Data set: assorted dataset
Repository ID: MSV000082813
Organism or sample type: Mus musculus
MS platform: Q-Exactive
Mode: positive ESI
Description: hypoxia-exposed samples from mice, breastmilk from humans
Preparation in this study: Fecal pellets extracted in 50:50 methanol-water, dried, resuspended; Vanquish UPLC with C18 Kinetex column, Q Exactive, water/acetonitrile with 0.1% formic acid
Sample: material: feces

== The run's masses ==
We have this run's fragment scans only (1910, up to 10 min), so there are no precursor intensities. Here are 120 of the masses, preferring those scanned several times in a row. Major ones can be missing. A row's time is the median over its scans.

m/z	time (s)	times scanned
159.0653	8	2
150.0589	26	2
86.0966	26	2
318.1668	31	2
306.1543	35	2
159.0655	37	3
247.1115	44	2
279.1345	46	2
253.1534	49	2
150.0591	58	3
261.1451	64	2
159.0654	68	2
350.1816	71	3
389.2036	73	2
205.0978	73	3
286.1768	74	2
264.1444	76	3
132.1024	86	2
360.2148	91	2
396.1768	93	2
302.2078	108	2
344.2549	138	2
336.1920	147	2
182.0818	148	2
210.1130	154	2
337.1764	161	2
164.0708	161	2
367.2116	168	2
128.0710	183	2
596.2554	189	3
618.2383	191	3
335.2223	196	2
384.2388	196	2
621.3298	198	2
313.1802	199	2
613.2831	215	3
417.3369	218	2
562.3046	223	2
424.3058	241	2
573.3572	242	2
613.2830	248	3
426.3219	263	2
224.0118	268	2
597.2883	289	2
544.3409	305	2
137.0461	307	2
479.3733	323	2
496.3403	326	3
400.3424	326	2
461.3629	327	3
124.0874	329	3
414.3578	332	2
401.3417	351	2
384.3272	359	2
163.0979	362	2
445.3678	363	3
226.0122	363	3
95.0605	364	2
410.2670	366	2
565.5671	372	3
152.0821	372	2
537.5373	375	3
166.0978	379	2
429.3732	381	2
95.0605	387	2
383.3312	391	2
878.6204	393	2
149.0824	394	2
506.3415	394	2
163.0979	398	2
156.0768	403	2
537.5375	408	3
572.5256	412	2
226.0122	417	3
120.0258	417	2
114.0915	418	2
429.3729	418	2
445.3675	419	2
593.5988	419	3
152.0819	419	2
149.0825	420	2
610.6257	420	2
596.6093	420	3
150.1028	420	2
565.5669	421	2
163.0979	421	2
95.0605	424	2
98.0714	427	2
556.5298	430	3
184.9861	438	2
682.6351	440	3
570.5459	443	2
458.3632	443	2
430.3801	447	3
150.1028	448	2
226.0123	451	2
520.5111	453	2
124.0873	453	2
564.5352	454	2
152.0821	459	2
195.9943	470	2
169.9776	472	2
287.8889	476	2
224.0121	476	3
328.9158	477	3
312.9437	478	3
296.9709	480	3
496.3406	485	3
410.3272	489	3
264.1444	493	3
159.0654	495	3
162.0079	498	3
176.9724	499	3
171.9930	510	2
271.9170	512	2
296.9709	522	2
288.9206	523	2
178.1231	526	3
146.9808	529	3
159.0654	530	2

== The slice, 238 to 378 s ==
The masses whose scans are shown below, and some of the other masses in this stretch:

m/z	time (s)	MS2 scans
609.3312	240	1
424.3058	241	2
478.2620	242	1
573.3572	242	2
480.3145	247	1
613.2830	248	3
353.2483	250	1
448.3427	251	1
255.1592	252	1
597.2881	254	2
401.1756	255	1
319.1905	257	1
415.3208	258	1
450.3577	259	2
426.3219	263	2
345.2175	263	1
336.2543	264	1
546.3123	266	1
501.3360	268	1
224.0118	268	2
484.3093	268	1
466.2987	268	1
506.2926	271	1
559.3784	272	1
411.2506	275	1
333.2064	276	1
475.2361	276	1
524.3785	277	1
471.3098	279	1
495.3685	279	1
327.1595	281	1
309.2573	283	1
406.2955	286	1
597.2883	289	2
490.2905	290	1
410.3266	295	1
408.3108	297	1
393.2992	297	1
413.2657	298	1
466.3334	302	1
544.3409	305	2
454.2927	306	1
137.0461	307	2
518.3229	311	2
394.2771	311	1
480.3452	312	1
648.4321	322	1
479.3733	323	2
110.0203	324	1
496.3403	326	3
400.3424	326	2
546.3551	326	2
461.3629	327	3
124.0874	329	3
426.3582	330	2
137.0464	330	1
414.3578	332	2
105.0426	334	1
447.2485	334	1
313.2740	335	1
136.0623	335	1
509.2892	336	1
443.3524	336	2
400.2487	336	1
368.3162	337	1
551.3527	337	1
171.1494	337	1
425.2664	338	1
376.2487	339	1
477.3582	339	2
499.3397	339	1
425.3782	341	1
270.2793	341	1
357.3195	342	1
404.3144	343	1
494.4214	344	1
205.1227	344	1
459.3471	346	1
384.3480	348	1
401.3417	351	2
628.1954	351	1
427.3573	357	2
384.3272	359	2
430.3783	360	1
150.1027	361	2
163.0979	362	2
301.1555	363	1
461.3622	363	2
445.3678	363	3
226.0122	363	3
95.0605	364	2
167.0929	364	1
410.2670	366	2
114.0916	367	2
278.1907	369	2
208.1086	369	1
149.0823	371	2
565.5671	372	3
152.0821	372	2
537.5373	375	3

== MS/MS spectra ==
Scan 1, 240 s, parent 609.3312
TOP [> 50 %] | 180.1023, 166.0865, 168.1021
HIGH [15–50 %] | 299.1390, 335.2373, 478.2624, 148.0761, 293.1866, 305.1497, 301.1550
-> Ion C33H45N4O7+, likely [M+H]+ of C33H44N4O7; structure open. (p = 0.91). Class: Tetrapyrroles and derivatives.
Fragment ions:
- 148.0761 = C9H10NO+
- 166.0865 = C9H12NO2+
- 168.1021 = C9H14NO2+
- 180.1023 = C10H14NO2+
- 293.1866 = C16H25N2O3+
- 299.1390 = C17H19N2O3+
- 301.1550 = C17H21N2O3+
- 305.1497 = C16H21N2O4+
- 335.2373 = C24H31O+
- 478.2624 = C32H34N2O2+•

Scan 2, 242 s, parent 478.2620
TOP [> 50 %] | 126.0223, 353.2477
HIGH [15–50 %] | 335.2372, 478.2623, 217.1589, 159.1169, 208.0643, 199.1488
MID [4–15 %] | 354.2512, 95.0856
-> Level 3: related to the [M+H-2H2O]+ ion of taurohyocholic acid, CC(CCC(=O)NCCS(=O)(=O)O)C1CCC2C3C(O)C(O)C4CC(O)CCC4(C)C3CCC12C, with -H2 (-2.0157 Da). Ion formula C26H40NO5S+. The link is tentative.
Fragment ions:
- 95.0856 = C7H11+
- 126.0223 = C2H8NO3S+
- 159.1169 = C12H15+
- 199.1488 = C15H19+
- 208.0643 = C7H14NO4S+
- 335.2372 = C24H31O+
- 353.2477 = C24H33O2+ (loss of C2H7NO3S)
- 478.2623 = precursor

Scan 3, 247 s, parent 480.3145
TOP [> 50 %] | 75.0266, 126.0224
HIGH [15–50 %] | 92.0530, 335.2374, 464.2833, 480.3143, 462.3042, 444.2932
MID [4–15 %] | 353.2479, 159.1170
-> Ion C27H46NO4S+, likely [M+H]+ of C27H45NO4S; structure open. (p = 0.89).
Fragment ions:
- 75.0266 = C3H7S+
- 92.0530 = C3H10NS+
- 126.0224 = C2H8NO3S+
- 159.1170 = C12H15+
- 335.2374 = C24H31O+
- 353.2479 = C24H33O2+
- 444.2932 = C27H42NO2S+ (loss of 2 H2O)
- 462.3042 = C27H44NO3S+ (loss of H2O)
- 464.2833 = C26H42NO4S+ (loss of CH4)
- 480.3143 = precursor
Candidates for C27H45NO4S [M+H]+, with the chance of each:
- CSCCNC(=O)CCC(C)C1CCC2C3C(O)CC4CC(O)CCC4(C)C3CC(=O)C12C (in silico), p=0.22
- something else, p=0.78

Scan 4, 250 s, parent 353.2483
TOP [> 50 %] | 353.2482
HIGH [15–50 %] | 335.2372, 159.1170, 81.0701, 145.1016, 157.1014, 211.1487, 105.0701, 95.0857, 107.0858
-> The ion is C24H33O2+. May be an in-source fragment. (p = 0.99).
Fragment ions:
- 81.0701 = C6H9+
- 95.0857 = C7H11+
- 105.0701 = C8H9+
- 107.0858 = C8H11+
- 145.1016 = C11H13+
- 157.1014 = C12H13+ (loss of C12H20O2)
- 159.1170 = C12H15+ (loss of C12H18O2)
- 211.1487 = C16H19+ (loss of C8H14O2)
- 335.2372 = C24H31O+ (loss of H2O)
- 353.2482 = precursor

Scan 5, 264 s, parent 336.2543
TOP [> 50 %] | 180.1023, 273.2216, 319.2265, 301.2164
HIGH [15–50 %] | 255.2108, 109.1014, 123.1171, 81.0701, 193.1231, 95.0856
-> The ion is C20H34NO3+. (p = 1.00).
Fragment ions:
- 81.0701 = C6H9+
- 95.0856 = C7H11+
- 109.1014 = C8H13+
- 123.1171 = C9H15+
- 180.1023 = C10H14NO2+ (loss of C10H20O)
- 193.1231 = C12H17O2+ (loss of C8H17NO)
- 255.2108 = C19H27+
- 273.2216 = C19H29O+ (loss of CH5NO2)
- 301.2164 = C20H29O2+ (loss of H2O + NH3)
- 319.2265 = C20H31O3+ (loss of NH3)

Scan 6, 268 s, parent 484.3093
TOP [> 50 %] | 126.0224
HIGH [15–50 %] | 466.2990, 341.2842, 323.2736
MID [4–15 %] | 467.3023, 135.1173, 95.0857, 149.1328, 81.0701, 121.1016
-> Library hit: Taurolithocholic acid; C26H45NO5S; [M+H]+; CC(CCC(=O)NCCS(=O)(=O)O)C1CCC2C3CCC4CC(O)CCC4(C)C3CCC12C.
Fragment ions:
- 81.0701 = C6H9+
- 95.0857 = C7H11+
- 121.1016 = C9H13+
- 126.0224 = C2H8NO3S+
- 135.1173 = C10H15+
- 149.1328 = C11H17+
- 323.2736 = C24H35+
- 341.2842 = C24H37O+
- 466.2990 = C26H44NO4S+ (loss of H2O)

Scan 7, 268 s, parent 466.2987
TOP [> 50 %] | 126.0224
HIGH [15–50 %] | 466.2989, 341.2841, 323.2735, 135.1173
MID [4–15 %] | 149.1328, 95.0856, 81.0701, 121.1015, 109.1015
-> Appears at about the same time as scan 6, and the two masses fit one molecule, C26H45NO5S, as [M+H]+ there and [M+H-H2O]+ here. The ion is then C26H44NO4S+.
Fragment ions:
- 81.0701 = C6H9+
- 95.0856 = C7H11+
- 109.1015 = C8H13+
- 121.1015 = C9H13+
- 126.0224 = C2H8NO3S+
- 135.1173 = C10H15+
- 149.1328 = C11H17+
- 323.2735 = C24H35+
- 341.2841 = C24H37O+ (loss of C2H7NO3S)
- 466.2989 = precursor

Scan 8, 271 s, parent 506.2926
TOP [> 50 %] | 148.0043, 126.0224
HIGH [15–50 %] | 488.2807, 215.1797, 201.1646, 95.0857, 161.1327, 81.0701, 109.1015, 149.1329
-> Elutes with scan 6, and the two masses fit one molecule, C26H45NO5S, as [M+H]+ there and [M+Na]+ here. [M+Na]+ of C26H45NO5S; probably Taurolithocholic acid, CC(CCC(=O)NCCS(=O)(=O)O)C1CCC2C3CCC4CC(O)CCC4(C)C3CCC12C or a near isomer. (p = 0.84).
Fragment ions:
- 81.0701 = C6H9+
- 95.0857 = C7H11+
- 109.1015 = C8H13+
- 126.0224 = C2H8NO3S+
- 148.0043 = C2H7NNaO3S+
- 149.1329 = C11H17+
- 161.1327 = C12H17+
- 201.1646 = C15H21+
- 215.1797 = C16H23+
- 488.2807 = C26H43NNaO4S+ (loss of H2O)

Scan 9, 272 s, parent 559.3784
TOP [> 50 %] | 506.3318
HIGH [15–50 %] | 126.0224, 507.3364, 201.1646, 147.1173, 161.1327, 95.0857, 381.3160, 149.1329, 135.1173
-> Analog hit: a known compound | CSCCC(NC(CO)C1(O)CCC2C3CCC4CC(O)CCC4(C)C3C(O)CC21C)C(=O)O | [M+NH4]+ | delta +42.0470 | +C3H6. Likely C29H51NO6S, observed as [M+NH4]+. Treat the relationship as a lead only.
Fragment ions:
- 95.0857 = C7H11+
- 126.0224 = C2H8NO3S+
- 135.1173 = C10H15+
- 147.1173 = C11H15+
- 149.1329 = C11H17+
- 161.1327 = C12H17+
- 201.1646 = C15H21+
- 381.3160 = C27H41O+
- 506.3318 = C29H48NO4S+ (loss of 2 H2O + NH3)

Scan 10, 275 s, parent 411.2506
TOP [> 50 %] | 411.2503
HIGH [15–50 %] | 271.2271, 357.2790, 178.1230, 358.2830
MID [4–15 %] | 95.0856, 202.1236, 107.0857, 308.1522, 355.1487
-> The ion is C24H36NaO4+. Another ion of the same compound would help confirm this. (p = 0.93).
Fragment ions:
- 95.0856 = C7H11+
- 107.0857 = C8H11+
- 271.2271 = C16H31O3+ (loss of C8H5NaO)
- 411.2503 = precursor

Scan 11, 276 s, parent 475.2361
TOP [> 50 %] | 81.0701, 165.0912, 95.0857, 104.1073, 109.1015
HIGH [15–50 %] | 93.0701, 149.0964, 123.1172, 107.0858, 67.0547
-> Fragments with one fitting formula: 149.0964 C10H13O+, 123.1172 C9H15+, 109.1015 C8H13+, 107.0858 C8H11+, 104.1073 C5H14NO+, 95.0857 C7H11+, 93.0701 C7H9+, 81.0701 C6H9+, 67.0547 C5H7+.

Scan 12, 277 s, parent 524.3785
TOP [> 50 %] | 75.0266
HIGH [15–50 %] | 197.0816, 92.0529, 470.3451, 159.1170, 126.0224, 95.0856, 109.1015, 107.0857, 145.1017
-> Formula C30H53NO4S ([M+H]+), rings plus double bonds: 5. No structure assigned.
Fragment ions:
- 75.0266 = C3H7S+
- 92.0529 = C3H10NS+
- 95.0856 = C7H11+
- 107.0857 = C8H11+
- 109.1015 = C8H13+
- 126.0224 = C2H8NO3S+
- 145.1017 = C11H13+
- 159.1170 = C12H15+
- 197.0816 = C10H13O4+
- 470.3451 = C30H48NOS+ (loss of 3 H2O)

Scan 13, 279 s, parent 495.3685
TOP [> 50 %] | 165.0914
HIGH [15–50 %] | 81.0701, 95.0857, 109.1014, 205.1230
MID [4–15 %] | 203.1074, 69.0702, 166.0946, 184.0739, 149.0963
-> Ion C29H51O6+, likely [M+H]+ of C29H50O6; structure open. (p = 0.91).
Fragment ions:
- 69.0702 = C5H9+
- 81.0701 = C6H9+
- 95.0857 = C7H11+
- 109.1014 = C8H13+
- 149.0963 = C10H13O+
- 165.0914 = C10H13O2+
- 203.1074 = C13H15O2+
- 205.1230 = C13H17O2+

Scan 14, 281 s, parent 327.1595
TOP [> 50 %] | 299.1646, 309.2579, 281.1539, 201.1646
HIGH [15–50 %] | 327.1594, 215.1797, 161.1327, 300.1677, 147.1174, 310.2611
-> The ion is C20H23O4+. This scan alone may not settle the call. (p = 0.97).
Fragment ions:
- 147.1174 = C11H15+ (loss of C9H8O4)
- 161.1327 = C12H17+ (loss of C8H6O4)
- 281.1539 = C19H21O2+ (loss of CH2O2)
- 299.1646 = C19H23O3+ (loss of CO)
- 327.1594 = precursor
Candidates for C20H22O4 [M+H]+, with the chance of each:
- triptonolide, CC(C)c1ccc2c(c1O)C(=O)CC1C3=C(CCC21C)C(=O)OC3, p=0.25
- CC(C)c1cc2c(cc1O)C1(C)CCCC3(C)C(=O)OC(=C31)C2=O, p=0.10
- CC(C)c1ccc2c(c1O)C(=O)CC1C3=C(CCC21C)COC3=O, p=0.06
- Triptoquinonide, CC(C)C1=CC(=O)C2=C(CCC3C4=C(CCC23C)C(=O)OC4)C1=O, p=0.03
- something else, p=0.56

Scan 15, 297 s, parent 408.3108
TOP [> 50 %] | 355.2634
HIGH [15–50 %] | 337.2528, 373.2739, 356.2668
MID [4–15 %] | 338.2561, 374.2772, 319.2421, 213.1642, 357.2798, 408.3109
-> [M+NH4]+ of C24H38O4; a weak lead is 7alpha-hydroxy-3-oxo-5beta-cholan-24-oate, CC(CCC(=O)O)C1CCC2C3C(O)CC4CC(=O)CCC4(C)C3CCC12C or something close to it. (p = 0.69).
Fragment ions:
- 213.1642 = C16H21+
- 319.2421 = C24H31+
- 337.2528 = C24H33O+
- 355.2634 = C24H35O2+ (loss of 2 H2O + NH3)
- 373.2739 = C24H37O3+ (loss of H2O + NH3)
- 408.3109 = precursor
Candidates for C24H38O4 [M+NH4]+, with the chance of each:
- 7alpha-hydroxy-3-oxo-5beta-cholan-24-oate, CC(CCC(=O)O)C1CCC2C3C(O)CC4CC(=O)CCC4(C)C3CCC12C, p=0.36
- 12alpha-hydroxy-3-oxo-5beta-cholan-24-oate, CC(CCC(=O)O)C1CCC2C3CCC4CC(=O)CCC4(C)C3CC(O)C12C, p=0.24
- 3beta-Hydroxy-11-oxo-5beta-cholan-24-oic Acid, CC(CCC(=O)O)C1CCC2C3CCC4CC(O)CCC4(C)C3C(=O)CC12C, p=0.06
- CC(CCC(=O)O)C1CCC2C3CC(=O)C4CC(O)CCC4(C)C3CCC12C, p=0.05
- something else, p=0.29

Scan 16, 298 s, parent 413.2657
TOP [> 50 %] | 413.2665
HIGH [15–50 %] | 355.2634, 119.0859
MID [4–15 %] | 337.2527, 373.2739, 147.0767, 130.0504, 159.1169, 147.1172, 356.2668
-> Elutes with scan 15, and the two masses fit one molecule, C24H38O4, as [M+NH4]+ there and [M+Na]+ here. The ion is then C24H38NaO4+.
Fragment ions:
- 119.0859 = C9H11+
- 147.1172 = C11H15+
- 159.1169 = C12H15+
- 337.2527 = C24H33O+
- 355.2634 = C24H35O2+
- 413.2665 = precursor

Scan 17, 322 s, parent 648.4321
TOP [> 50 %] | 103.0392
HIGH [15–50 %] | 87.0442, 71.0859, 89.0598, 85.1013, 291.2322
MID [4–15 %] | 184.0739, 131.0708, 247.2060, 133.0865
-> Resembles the [M+NH4]+ spectrum of Nonoxynol-9 (CCCCCCCCCc1ccc(OCCOCCOCCOCCOCCOCCOCCOCCOCCO)cc1, m/z 634.4525); the precursor differs by +O -H2. That gives C33H58O11 ([M+NH4]+). Treat the relationship as a lead only.
Fragment ions:
- 71.0859 = C5H11+
- 85.1013 = C6H13+
- 87.0442 = C4H7O2+
- 89.0598 = C4H9O2+
- 103.0392 = C4H7O3+
- 131.0708 = C6H11O3+
- 133.0865 = C6H13O3+
- 247.2060 = C17H27O+
- 291.2322 = C19H31O2+

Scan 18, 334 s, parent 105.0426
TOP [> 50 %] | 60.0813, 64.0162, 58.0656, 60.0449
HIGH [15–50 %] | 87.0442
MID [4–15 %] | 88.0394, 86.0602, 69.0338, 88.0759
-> The ion is C4H6N2Na+. Another ion of the same compound would help confirm this.

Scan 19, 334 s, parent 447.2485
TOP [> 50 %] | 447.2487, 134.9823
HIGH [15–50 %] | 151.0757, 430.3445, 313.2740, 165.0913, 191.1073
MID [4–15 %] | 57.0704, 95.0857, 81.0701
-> Ion C20H41NaO7P+, likely [M+Na]+ of C20H41O7P; structure open. This scan alone may not settle the call. (p = 0.71).
Fragment ions:
- 57.0704 = C4H9+
- 81.0701 = C6H9+
- 95.0857 = C7H11+
- 134.9823 = CH5NaO4P+
- 151.0757 = C9H11O2+
- 165.0913 = C10H13O2+
- 191.1073 = C12H15O2+
- 313.2740 = C19H37O3+ (loss of CH4NaO4P)
- 447.2487 = precursor
Candidates for C20H41O7P [M+Na]+, with the chance of each:
- CCCCCCCCCCCCCCCC(=O)OCC(O)COP(=O)(O)OC, p=0.28
- something else, p=0.72

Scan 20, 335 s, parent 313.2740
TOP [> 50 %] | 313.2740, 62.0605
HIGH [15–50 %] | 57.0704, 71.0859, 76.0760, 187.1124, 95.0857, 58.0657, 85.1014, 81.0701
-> The ion is C19H37O3+. (p = 1.00).
Fragment ions:
- 57.0704 = C4H9+
- 71.0859 = C5H11+
- 81.0701 = C6H9+
- 85.1014 = C6H13+
- 95.0857 = C7H11+
- 313.2740 = precursor

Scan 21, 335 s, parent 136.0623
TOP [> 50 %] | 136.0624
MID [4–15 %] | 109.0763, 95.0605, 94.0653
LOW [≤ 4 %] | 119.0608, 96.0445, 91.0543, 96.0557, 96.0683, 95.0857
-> Best ion formula, uncertain: C5H6N5+.

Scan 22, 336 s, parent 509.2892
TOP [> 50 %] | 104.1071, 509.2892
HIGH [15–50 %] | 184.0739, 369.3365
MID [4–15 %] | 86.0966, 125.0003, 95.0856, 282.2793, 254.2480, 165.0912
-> Fragments with one fitting formula: 104.1071 C5H14NO+, 95.0856 C7H11+, 86.0966 C5H12N+.

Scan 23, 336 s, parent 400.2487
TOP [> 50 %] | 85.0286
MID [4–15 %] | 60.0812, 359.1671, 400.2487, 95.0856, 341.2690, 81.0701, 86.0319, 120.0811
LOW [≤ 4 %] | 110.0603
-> A weak lead: CAR 17:7, C24H33NO4, [M+H]+. (p = 0.75).
Fragment ions:
- 60.0812 = C3H10N+
- 81.0701 = C6H9+
- 85.0286 = C4H5O2+
- 95.0856 = C7H11+
- 120.0811 = C8H10N+
- 400.2487 = precursor

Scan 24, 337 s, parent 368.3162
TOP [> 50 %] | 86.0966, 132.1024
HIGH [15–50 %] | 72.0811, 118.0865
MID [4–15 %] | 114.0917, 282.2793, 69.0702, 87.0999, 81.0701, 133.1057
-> A weak lead: FA 16:1 amide of leucine, C22H41NO3, [M+H]+. (p = 0.65).
Fragment ions:
- 69.0702 = C5H9+
- 72.0811 = C4H10N+
- 81.0701 = C6H9+
- 86.0966 = C5H12N+
- 114.0917 = C6H12NO+
- 118.0865 = C5H12NO2+
- 132.1024 = C6H14NO2+
- 282.2793 = C18H36NO+ (loss of C4H6O2)

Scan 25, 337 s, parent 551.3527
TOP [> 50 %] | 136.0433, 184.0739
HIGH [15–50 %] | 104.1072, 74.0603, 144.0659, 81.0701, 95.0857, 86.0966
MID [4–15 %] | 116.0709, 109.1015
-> Tentative formulas, best first: C30H51N2O5S+, score 0.26. Fragments with one fitting formula: 144.0659 C6H10NO3+, 116.0709 C5H10NO2+, 109.1015 C8H13+, 104.1072 C5H14NO+, 95.0857 C7H11+, 86.0966 C5H12N+, 81.0701 C6H9+, 74.0603 C3H8NO+.

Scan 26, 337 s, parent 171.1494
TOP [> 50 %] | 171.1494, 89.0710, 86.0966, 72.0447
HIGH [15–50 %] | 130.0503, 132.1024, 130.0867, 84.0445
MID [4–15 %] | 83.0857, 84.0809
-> Ion C9H19N2O+, likely [M+H]+ of C9H18N2O; structure open. (p = 0.88).
Fragment ions:
- 72.0447 = C3H6NO+ (loss of C6H13N)
- 83.0857 = C6H11+ (loss of C3H8N2O)
- 84.0445 = C4H6NO+ (loss of C5H13N)
- 84.0809 = C5H10N+ (loss of C4H9NO)
- 86.0966 = C5H12N+ (loss of C4H7NO)
- 89.0710 = C3H9N2O+ (loss of C6H10)
- 171.1494 = precursor
Candidates for C9H18N2O [M+H]+, with the chance of each:
- 3-Cyclohexyl-1,1-dimethylurea, CN(C)C(=O)NC1CCCCC1, p=0.44
- something else, p=0.56

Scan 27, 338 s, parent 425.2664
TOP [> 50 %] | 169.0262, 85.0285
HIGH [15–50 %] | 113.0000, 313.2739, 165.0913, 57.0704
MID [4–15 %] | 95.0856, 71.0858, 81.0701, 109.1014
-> Appears at about the same time as scan 19, and together they fit one molecule, C20H41O7P, as [M+Na]+ there and [M+H]+ here. The ion is then C20H42O7P+.
Fragment ions:
- 57.0704 = C4H9+
- 71.0858 = C5H11+
- 81.0701 = C6H9+
- 85.0285 = C4H5O2+
- 95.0856 = C7H11+
- 109.1014 = C8H13+
- 113.0000 = CH6O4P+
- 165.0913 = C10H13O2+
- 169.0262 = C4H10O5P+
- 313.2739 = C19H37O3+ (loss of CH5O4P)
Candidates for C20H41O7P [M+H]+, with the chance of each:
- CCCCCCCCCCCCCCCC(=O)OCC(O)COP(=O)(O)OC, p=0.47
- something else, p=0.53

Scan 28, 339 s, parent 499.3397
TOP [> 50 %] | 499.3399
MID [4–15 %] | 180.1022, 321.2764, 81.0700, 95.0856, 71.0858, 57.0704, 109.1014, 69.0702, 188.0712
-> Tentative formulas, best first: C26H47N2O7+, score 0.11. Fragments with one fitting formula: 109.1014 C8H13+, 95.0856 C7H11+, 81.0700 C6H9+, 71.0858 C5H11+, 69.0702 C5H9+, 57.0704 C4H9+.

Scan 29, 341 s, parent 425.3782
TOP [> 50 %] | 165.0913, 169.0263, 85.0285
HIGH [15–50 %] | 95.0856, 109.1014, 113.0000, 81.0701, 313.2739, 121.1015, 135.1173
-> The ion is C30H49O+. This scan alone may not settle the call. Some main peaks are unassigned, so the spectrum may be mixed.

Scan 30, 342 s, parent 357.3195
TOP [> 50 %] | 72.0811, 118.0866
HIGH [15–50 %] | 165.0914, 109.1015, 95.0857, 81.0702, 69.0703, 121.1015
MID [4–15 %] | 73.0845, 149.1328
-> Ion C21H42NO3+, likely [M+H]+ of C21H41NO3; structure open. What was isolated is the M+1 isotope of that ion. (p = 0.90)

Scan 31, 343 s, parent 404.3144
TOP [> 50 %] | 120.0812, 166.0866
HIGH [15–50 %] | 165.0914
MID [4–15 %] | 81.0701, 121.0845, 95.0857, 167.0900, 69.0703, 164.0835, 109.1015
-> [M+H]+ of C25H41NO3; probably Phe-C16:0, CCCCCCCCCCCCCCCC(=O)NC(Cc1ccccc1)C(=O)O or a near isomer. (p = 0.84).
Fragment ions:
- 69.0703 = C5H9+
- 81.0701 = C6H9+
- 95.0857 = C7H11+
- 109.1015 = C8H13+
- 120.0812 = C8H10N+
- 165.0914 = C10H13O2+
- 166.0866 = C9H12NO2+

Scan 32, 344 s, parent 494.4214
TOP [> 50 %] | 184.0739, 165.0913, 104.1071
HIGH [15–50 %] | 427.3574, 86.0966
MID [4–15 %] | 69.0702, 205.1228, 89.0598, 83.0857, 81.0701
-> Fragments with one fitting formula: 104.1071 C5H14NO+, 89.0598 C4H9O2+, 86.0966 C5H12N+, 83.0857 C6H11+, 81.0701 C6H9+, 69.0702 C5H9+.

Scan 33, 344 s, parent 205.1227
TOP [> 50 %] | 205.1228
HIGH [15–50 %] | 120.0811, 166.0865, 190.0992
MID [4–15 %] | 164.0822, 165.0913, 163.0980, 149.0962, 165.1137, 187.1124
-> Precursor loses H2O to 187.1124.

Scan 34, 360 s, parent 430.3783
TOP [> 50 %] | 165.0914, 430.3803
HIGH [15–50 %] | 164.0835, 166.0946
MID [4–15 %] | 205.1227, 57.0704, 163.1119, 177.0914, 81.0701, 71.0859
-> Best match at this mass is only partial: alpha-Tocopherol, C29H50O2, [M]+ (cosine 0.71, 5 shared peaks). Fragments with one fitting formula: 57.0704 C4H9+.

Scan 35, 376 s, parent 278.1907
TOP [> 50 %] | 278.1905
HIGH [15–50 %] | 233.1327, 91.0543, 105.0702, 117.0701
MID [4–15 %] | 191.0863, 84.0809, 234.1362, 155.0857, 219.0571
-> The ion is C20H24N+. (p = 1.00).
Fragment ions:
- 84.0809 = C5H10N+ (loss of C15H14)
- 91.0543 = C7H7+ (loss of C13H17N)
- 105.0702 = C8H9+ (loss of C12H15N)
- 117.0701 = C9H9+ (loss of C11H15N)
- 155.0857 = C12H11+ (loss of C8H13N)
- 191.0863 = C15H11+ (loss of C5H13N)
- 233.1327 = C18H17+ (loss of C2H7N)
- 278.1905 = precursor

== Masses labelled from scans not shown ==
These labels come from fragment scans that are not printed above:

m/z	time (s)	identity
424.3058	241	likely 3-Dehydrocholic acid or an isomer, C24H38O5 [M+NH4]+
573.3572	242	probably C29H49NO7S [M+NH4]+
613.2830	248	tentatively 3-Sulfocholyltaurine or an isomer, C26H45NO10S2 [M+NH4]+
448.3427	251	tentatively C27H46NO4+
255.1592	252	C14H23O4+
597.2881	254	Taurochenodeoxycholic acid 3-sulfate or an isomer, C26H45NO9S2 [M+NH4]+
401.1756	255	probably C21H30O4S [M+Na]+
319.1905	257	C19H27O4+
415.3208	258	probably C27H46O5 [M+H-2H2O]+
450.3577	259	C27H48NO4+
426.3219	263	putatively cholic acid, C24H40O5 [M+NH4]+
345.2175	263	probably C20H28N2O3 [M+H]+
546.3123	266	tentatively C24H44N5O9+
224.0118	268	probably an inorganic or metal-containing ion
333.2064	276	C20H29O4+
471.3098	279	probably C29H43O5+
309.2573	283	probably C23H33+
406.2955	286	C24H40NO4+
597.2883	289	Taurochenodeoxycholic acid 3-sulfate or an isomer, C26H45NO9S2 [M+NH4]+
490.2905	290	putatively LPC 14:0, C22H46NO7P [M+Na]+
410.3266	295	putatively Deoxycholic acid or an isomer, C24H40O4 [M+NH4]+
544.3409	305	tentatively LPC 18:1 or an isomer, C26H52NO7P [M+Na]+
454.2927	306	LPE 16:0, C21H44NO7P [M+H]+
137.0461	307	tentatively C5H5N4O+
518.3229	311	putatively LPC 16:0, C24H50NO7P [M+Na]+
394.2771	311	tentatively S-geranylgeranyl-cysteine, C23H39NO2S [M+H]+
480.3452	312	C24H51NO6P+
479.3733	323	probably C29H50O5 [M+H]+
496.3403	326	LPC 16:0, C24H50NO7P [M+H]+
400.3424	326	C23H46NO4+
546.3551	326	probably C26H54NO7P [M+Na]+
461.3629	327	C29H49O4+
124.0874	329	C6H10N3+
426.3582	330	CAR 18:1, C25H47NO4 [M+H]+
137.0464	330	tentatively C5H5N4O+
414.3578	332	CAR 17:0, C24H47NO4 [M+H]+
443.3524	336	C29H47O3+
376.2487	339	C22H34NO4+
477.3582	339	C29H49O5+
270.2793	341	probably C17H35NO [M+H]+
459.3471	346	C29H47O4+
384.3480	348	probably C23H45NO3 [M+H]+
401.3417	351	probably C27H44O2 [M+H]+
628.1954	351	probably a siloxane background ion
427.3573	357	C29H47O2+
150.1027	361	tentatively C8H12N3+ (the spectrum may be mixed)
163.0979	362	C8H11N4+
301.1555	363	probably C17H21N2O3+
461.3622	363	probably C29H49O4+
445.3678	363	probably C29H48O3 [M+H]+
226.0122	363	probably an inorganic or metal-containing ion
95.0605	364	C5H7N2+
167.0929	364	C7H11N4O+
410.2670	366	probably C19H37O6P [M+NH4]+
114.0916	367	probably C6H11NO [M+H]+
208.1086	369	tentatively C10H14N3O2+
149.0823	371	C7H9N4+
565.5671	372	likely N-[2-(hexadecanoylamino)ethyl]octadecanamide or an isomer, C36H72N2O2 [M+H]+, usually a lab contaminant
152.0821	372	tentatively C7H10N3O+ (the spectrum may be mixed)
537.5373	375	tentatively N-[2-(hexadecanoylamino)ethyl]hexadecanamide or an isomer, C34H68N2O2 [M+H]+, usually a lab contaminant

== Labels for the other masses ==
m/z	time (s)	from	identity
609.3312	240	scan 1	probably C33H44N4O7 [M+H]+
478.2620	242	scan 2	C26H40NO5S+
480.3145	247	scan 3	probably C27H45NO4S [M+H]+
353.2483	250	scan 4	C24H33O2+
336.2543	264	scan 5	C20H34NO3+
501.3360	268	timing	probably [M+NH4]+ of the molecule that gives 484.3093 (putatively Taurolithocholic acid)
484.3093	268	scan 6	putatively Taurolithocholic acid, C26H45NO5S [M+H]+
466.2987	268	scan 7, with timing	probably [M+H-H2O]+ of the molecule that gives 484.3093 (putatively Taurolithocholic acid)
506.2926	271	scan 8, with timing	probably [M+Na]+ of the molecule that gives 484.3093 (putatively Taurolithocholic acid)
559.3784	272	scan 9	probably C29H51NO6S [M+NH4]+
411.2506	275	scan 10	probably C24H36NaO4+
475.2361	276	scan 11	not assigned
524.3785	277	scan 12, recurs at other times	probably C30H53NO4S [M+H]+ (perhaps background, or a peak's tail)
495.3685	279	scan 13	probably C29H50O6 [M+H]+
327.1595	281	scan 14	probably C20H23O4+
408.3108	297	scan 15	tentatively 7alpha-hydroxy-3-oxo-5beta-cholan-24-oate or an isomer, C24H38O4 [M+NH4]+
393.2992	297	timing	probably [M+H]+ of the molecule that gives 410.3266 (putatively Deoxycholic acid or an isomer)
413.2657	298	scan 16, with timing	probably [M+Na]+ of the molecule that gives 408.3108 (tentatively 7alpha-hydroxy-3-oxo-5beta-cholan-24-oate or an isomer)
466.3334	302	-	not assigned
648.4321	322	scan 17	probably C33H58O11 [M+NH4]+
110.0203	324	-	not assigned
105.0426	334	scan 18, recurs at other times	probably C4H6N2Na+ (perhaps background, or a peak's tail)
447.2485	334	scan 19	probably C20H41O7P [M+Na]+
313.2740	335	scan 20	C19H37O3+
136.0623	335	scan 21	tentatively C5H6N5+
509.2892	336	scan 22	not assigned
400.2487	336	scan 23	tentatively CAR 17:7, C24H33NO4 [M+H]+
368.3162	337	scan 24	tentatively FA 16:1 amide of leucine, C22H41NO3 [M+H]+
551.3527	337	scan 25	not assigned
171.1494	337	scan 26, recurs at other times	probably C9H18N2O [M+H]+ (perhaps background, or a peak's tail)
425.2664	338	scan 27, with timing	probably [M+H]+ of the molecule that gives 447.2485 (C20H41O7P)
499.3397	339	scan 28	not assigned
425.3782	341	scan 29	probably C30H49O+ (the spectrum may be mixed)
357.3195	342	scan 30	perhaps an isotope peak of C21H42NO3+
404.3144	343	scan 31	likely Phe-C16:0 or an isomer, C25H41NO3 [M+H]+
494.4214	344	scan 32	not assigned
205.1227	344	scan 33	not assigned
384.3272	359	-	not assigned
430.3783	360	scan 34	not assigned
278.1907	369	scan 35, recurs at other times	C20H24N+ (perhaps background, or a peak's tail)

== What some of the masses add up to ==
- At 268 s, 4 masses probably come from one molecule, putatively Taurolithocholic acid (C26H45NO5S): 484.3093 [M+H]+, 506.2926 [M+Na]+, 501.3360 [M+NH4]+ and 466.2987 [M+H-H2O]+.
- At 295 s, 2 masses probably come from one molecule, putatively Deoxycholic acid or an isomer (C24H40O4): 410.3266 [M+NH4]+ and 393.2992 [M+H]+.
- At 297 s, 2 masses probably come from one molecule, tentatively 7alpha-hydroxy-3-oxo-5beta-cholan-24-oate or an isomer (C24H38O4): 408.3108 [M+NH4]+ and 413.2657 [M+Na]+.
- At 334 s, 2 masses probably come from one molecule, C20H41O7P: 447.2485 [M+Na]+ and 425.2664 [M+H]+.